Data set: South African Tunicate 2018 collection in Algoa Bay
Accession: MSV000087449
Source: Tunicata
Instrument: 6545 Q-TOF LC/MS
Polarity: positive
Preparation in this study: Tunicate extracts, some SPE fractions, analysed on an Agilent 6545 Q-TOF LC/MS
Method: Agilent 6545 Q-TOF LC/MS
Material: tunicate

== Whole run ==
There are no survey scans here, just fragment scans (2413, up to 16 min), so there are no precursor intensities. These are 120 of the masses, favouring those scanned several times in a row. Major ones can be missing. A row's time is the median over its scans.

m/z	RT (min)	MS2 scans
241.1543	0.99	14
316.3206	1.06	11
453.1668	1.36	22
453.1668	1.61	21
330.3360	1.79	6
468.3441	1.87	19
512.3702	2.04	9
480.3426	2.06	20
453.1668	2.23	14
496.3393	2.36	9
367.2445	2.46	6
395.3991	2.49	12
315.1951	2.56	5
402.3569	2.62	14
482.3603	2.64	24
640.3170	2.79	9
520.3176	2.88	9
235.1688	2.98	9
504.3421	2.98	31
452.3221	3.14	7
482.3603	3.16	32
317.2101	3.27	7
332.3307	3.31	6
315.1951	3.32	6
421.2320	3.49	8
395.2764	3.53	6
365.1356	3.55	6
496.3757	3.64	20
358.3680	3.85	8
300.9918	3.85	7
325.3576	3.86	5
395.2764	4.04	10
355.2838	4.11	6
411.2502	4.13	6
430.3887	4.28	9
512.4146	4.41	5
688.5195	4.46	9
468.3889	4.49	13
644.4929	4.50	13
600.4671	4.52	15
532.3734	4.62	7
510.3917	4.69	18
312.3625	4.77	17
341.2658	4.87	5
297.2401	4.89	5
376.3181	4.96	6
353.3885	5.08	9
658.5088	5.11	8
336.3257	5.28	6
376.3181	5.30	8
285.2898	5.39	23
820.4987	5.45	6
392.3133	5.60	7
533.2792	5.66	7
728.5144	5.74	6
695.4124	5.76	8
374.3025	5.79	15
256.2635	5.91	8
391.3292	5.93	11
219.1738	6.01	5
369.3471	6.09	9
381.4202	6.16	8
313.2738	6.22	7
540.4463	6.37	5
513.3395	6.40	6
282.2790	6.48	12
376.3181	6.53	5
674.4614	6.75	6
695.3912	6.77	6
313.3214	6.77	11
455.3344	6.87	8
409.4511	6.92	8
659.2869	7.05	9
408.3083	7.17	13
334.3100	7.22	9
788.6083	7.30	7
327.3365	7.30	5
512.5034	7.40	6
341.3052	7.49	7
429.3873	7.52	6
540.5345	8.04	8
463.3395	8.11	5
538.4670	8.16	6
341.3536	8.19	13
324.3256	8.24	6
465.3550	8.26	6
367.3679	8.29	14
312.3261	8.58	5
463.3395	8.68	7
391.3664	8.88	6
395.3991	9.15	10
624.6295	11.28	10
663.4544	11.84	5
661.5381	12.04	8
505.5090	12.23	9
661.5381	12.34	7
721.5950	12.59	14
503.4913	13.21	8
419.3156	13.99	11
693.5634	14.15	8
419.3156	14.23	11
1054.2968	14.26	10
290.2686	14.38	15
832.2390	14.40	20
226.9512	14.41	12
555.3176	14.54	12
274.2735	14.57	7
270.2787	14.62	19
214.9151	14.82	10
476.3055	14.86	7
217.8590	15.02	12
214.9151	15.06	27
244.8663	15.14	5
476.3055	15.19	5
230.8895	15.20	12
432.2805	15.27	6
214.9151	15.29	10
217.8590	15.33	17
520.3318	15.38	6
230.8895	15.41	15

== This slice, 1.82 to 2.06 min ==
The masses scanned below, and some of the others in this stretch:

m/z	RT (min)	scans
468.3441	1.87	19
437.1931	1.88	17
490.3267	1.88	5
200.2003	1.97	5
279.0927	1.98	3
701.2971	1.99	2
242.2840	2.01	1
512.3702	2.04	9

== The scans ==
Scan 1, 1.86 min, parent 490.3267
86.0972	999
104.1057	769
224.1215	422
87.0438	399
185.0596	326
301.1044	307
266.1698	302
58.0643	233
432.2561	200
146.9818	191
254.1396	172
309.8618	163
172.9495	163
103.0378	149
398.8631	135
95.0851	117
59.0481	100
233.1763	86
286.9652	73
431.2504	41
Tentatively the lipid LPC O-15:0 (C23H50NO6P, [M+Na]+).

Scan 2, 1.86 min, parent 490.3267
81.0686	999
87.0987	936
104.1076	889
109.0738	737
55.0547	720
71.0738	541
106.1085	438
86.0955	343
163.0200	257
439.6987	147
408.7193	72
Ion formula C23H50NNaO6P+; adduct and structure open. A better scan would help confirm this.

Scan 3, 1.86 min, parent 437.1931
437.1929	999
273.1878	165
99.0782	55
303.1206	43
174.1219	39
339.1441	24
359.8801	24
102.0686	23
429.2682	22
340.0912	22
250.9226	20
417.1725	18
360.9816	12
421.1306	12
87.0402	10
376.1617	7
Tentative composition C24H30NaO6+. A better scan would help confirm this.

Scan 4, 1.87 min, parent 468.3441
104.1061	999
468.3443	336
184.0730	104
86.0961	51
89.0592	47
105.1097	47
Appears at about the same time as scan 1, and the two masses fit one molecule, C23H50NO6P, as [M+Na]+ there and [M+H]+ here. Probably LPC O-15:0, C23H50NO6P, as [M+H]+. Estimated probability 0.83.
Fragment ions: 468.3443 C23H51NO6P+ (precursor); 184.0730 C5H15NO4P+; 104.1061 C5H14NO+; 86.0961 C5H12N+

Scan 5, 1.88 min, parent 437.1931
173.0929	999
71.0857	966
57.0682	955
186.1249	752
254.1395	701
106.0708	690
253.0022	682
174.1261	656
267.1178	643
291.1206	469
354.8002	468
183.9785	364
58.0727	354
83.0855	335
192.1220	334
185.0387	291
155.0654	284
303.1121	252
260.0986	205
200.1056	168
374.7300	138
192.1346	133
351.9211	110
Tentative composition C24H30NaO6+.

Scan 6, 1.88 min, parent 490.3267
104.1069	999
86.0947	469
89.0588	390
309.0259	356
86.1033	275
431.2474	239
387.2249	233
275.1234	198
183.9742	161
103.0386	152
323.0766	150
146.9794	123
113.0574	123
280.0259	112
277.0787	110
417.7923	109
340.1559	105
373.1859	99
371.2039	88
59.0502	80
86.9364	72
Appears at about the same time as scan 4, and together they fit one molecule, C23H50NO6P, as [M+H]+ there and [M+Na]+ here. Tentatively the lipid LPC O-15:0 (C23H50NO6P, [M+Na]+).

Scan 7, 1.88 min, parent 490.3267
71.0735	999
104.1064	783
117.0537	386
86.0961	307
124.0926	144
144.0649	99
Appears at about the same time as scan 4, and the two masses fit one molecule, C23H50NO6P, as [M+H]+ there and [M+Na]+ here. Probably LPC O-15:0, C23H50NO6P, as [M+Na]+. A better scan would help confirm this. Estimated probability 0.73.
Fragment ions: 144.0649 C6H10NO3+; 117.0537 C5H9O3+; 104.1064 C5H14NO+; 86.0961 C5H12N+

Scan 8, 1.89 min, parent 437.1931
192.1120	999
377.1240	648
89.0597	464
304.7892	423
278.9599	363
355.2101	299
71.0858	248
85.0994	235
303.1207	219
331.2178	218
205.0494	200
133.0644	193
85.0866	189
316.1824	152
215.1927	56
Tentative composition C24H30NaO6+. A better scan would help confirm this. Estimated probability 0.79.
Fragment ions: 316.1824 C23H24O+•; 205.0494 C11H9O4+; 133.0644 C9H9O+; 71.0858 C5H11+
Chance of each structure for C24H30O6 [M+Na]+: 0.08 CCc1ccc(C2OC3COC(c4ccc(CC)cc4)OC3C(C(O)CO)O2)cc1; 0.04 Cc1ccc(C2OC3COC(c4ccc(C)cc4C)OC3C(C(O)CO)O2)c(C)c1; 0.04 Dimethyldibenzylidene sorbitol, Cc1ccc(C2OC3COC(c4ccc(C)c(C)c4)OC3C(C(O)CO)O2)cc1C; 0.03 Cc1ccc(C)c(C2OC3COC(c4cc(C)ccc4C)OC3C(C(O)CO)O2)c1; 0.81 none of these

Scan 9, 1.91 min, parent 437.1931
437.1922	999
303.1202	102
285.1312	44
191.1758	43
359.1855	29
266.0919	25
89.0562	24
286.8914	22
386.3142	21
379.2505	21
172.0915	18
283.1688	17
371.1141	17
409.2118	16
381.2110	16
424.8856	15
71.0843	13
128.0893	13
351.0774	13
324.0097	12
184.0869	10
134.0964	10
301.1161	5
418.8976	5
Likely formula C24H30O6 ([M+Na]+, ion C24H30NaO6+). A better scan would help confirm this. Estimated probability 0.91.
Fragment ions: 437.1922 C24H30NaO6+ (precursor); 359.1855 C21H27O5+ (loss of C3H3NaO); 303.1202 C15H20NaO5+ (loss of C9H10O); 285.1312 C12H22NaO6+ (loss of C12H8); 283.1688 C19H23O2+ (loss of C5H7NaO4); 266.0919 C15H15NaO3+•
Chance of each structure for C24H30O6 [M+Na]+: 0.21 Dimethyldibenzylidene sorbitol, Cc1ccc(C2OC3COC(c4ccc(C)c(C)c4)OC3C(C(O)CO)O2)cc1C; 0.05 CCc1ccc(C2OC3COC(c4ccc(CC)cc4)OC3C(C(O)CO)O2)cc1; 0.04 Cc1ccc(C2OC3COC(c4ccc(C)cc4C)OC3C(C(O)CO)O2)c(C)c1; 0.04 Cc1ccc(C2OCC(C3OC(c4ccc(C)c(C)c4)OC3C(O)CO)O2)cc1C; 0.66 none of these

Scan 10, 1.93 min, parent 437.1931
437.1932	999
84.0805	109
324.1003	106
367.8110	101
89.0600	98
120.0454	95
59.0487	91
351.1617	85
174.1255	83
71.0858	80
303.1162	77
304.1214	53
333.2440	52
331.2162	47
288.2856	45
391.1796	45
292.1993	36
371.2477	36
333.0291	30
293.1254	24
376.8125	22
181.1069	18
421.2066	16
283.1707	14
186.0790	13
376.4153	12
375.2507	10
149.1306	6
Low-mass fragments fit 89.0600 C4H9O2+, 84.0805 C5H10N+, 71.0858 C5H11+, 59.0487 C3H7O+. Commonly read as 89.0600 (polyethylene glycol unit), 84.0805 (lysine or pipecolate immonium), though other structures fit. No confident formula. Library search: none.

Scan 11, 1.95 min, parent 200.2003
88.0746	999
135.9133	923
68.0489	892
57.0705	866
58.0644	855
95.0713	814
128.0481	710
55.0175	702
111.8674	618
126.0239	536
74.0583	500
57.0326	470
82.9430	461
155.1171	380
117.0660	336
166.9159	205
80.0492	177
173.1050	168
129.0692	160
Ion formula C12H26NO+; adduct and structure open. A better scan would help confirm this. Much of the strong signal is not assigned to this ion.

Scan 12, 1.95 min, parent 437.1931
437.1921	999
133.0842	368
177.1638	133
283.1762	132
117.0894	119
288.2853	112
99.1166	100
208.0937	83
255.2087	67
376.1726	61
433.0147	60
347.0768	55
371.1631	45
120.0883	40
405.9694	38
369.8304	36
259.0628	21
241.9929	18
Tentative composition C24H30NaO6+. A better scan would help confirm this.

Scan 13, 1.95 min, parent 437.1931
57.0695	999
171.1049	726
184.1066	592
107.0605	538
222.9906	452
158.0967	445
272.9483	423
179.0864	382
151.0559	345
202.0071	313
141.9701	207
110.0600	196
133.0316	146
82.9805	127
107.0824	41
Tentative composition C24H30NaO6+. A better scan would help confirm this. Much of the strong signal is not assigned to this ion.

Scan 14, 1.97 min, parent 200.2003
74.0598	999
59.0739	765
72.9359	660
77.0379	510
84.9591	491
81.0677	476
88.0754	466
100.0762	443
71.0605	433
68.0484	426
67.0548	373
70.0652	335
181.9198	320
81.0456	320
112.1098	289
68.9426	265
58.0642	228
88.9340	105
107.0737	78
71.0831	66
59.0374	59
Likely formula C12H25NO ([M+H]+, ion C12H26NO+).

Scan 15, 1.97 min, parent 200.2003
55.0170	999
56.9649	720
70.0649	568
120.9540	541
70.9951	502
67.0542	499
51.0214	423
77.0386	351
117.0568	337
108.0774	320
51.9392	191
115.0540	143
Tentative composition C12H26NO+. A better scan would help confirm this. Much of the strong signal is not assigned to this ion.

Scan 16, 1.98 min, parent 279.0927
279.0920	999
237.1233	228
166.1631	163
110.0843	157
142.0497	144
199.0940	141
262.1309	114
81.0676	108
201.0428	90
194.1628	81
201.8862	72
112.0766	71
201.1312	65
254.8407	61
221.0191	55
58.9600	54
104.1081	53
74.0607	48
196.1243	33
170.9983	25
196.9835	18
Ion formula C18H16OP+; adduct and structure open. A better scan would help confirm this. Much of the strong signal is not assigned to this ion.

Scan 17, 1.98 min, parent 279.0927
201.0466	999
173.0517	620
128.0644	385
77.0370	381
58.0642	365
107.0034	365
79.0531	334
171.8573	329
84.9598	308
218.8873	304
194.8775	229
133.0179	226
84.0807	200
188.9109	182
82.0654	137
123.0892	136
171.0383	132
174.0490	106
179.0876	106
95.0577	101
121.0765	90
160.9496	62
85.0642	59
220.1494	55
Losses from the precursor: C6H6 to 201.0466. Low-mass fragments fit 84.0807 C5H10N+, 82.0654 C5H8N+, 58.0642 C3H8N+. Commonly read as 84.0807 (lysine or pipecolate immonium), though other structures fit. No confident formula. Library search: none.

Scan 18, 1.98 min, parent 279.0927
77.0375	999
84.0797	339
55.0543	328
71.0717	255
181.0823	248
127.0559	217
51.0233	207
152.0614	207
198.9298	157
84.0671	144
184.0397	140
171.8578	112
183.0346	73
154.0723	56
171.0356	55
Low-mass fragments fit 55.0543 C4H7+, 51.0233 C4H3+. No confident formula. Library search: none.

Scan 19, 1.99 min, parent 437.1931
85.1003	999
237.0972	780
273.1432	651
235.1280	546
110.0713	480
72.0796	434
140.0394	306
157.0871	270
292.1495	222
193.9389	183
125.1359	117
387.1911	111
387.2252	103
Tentative composition C24H30NaO6+. A better scan would help confirm this. Much of the strong signal is not assigned to this ion.

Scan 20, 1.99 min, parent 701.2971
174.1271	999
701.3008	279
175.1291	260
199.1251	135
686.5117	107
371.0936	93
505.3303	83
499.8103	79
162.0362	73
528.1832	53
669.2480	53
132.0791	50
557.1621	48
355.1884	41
Low-mass fragments fit 174.1271 C12H16N+. No confident formula. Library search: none.

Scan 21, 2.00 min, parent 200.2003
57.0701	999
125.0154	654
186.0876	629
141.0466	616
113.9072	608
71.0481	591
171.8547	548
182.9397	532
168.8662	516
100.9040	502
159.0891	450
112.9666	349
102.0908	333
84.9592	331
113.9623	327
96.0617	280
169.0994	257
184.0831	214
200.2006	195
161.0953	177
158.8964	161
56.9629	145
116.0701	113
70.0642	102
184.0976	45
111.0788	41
Tentative composition C12H26NO+. Much of the strong signal is not assigned to this ion.

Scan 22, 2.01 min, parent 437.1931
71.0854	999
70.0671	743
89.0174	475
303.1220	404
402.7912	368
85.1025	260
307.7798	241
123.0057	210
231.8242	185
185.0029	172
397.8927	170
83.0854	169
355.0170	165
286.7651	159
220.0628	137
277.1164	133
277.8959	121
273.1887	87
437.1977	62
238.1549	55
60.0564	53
Low-mass fragments fit 83.0854 C6H11+, 71.0854 C5H11+. No confident formula. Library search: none.

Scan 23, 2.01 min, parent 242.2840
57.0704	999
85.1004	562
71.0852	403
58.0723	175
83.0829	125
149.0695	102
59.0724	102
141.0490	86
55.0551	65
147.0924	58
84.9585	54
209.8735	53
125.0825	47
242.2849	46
Ion formula C16H36N+; adduct and structure open. Estimated probability 0.98. Class: Organonitrogen compounds. A better scan would help confirm this.
Fragment ions: 242.2849 C16H36N+ (precursor); 85.1004 C6H13+ (loss of C10H23N); 71.0852 C5H11+ (loss of C11H25N); 57.0704 C4H9+ (loss of C12H27N); 55.0551 C4H7+

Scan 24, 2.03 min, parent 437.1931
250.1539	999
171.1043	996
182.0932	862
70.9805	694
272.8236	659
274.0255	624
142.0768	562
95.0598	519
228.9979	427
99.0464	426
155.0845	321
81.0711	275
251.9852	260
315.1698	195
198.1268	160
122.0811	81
Tentative composition C24H30NaO6+. A better scan would help confirm this. Much of the strong signal is not assigned to this ion.

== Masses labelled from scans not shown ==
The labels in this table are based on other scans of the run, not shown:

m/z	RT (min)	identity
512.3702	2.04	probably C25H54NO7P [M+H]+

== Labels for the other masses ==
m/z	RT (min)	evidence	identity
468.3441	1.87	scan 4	likely LPC O-15:0, C23H50NO6P [M+H]+
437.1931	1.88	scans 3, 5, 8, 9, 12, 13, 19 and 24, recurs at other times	probably C24H30O6 [M+Na]+ (perhaps background, or a peak's tail)
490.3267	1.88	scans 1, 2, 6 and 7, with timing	probably [M+Na]+ of the molecule that gives 468.3441 (likely LPC O-15:0)
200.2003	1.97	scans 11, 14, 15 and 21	probably C12H25NO [M+H]+
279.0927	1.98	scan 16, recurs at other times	probably C18H16OP+ (the spectrum may be mixed) (perhaps background, or a peak's tail)
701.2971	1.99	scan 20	not assigned
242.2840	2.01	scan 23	probably C16H36N+

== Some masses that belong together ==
- At 1.87 min, 2 masses probably come from one molecule, likely LPC O-15:0 (C23H50NO6P): 468.3441 [M+H]+ and 490.3267 [M+Na]+.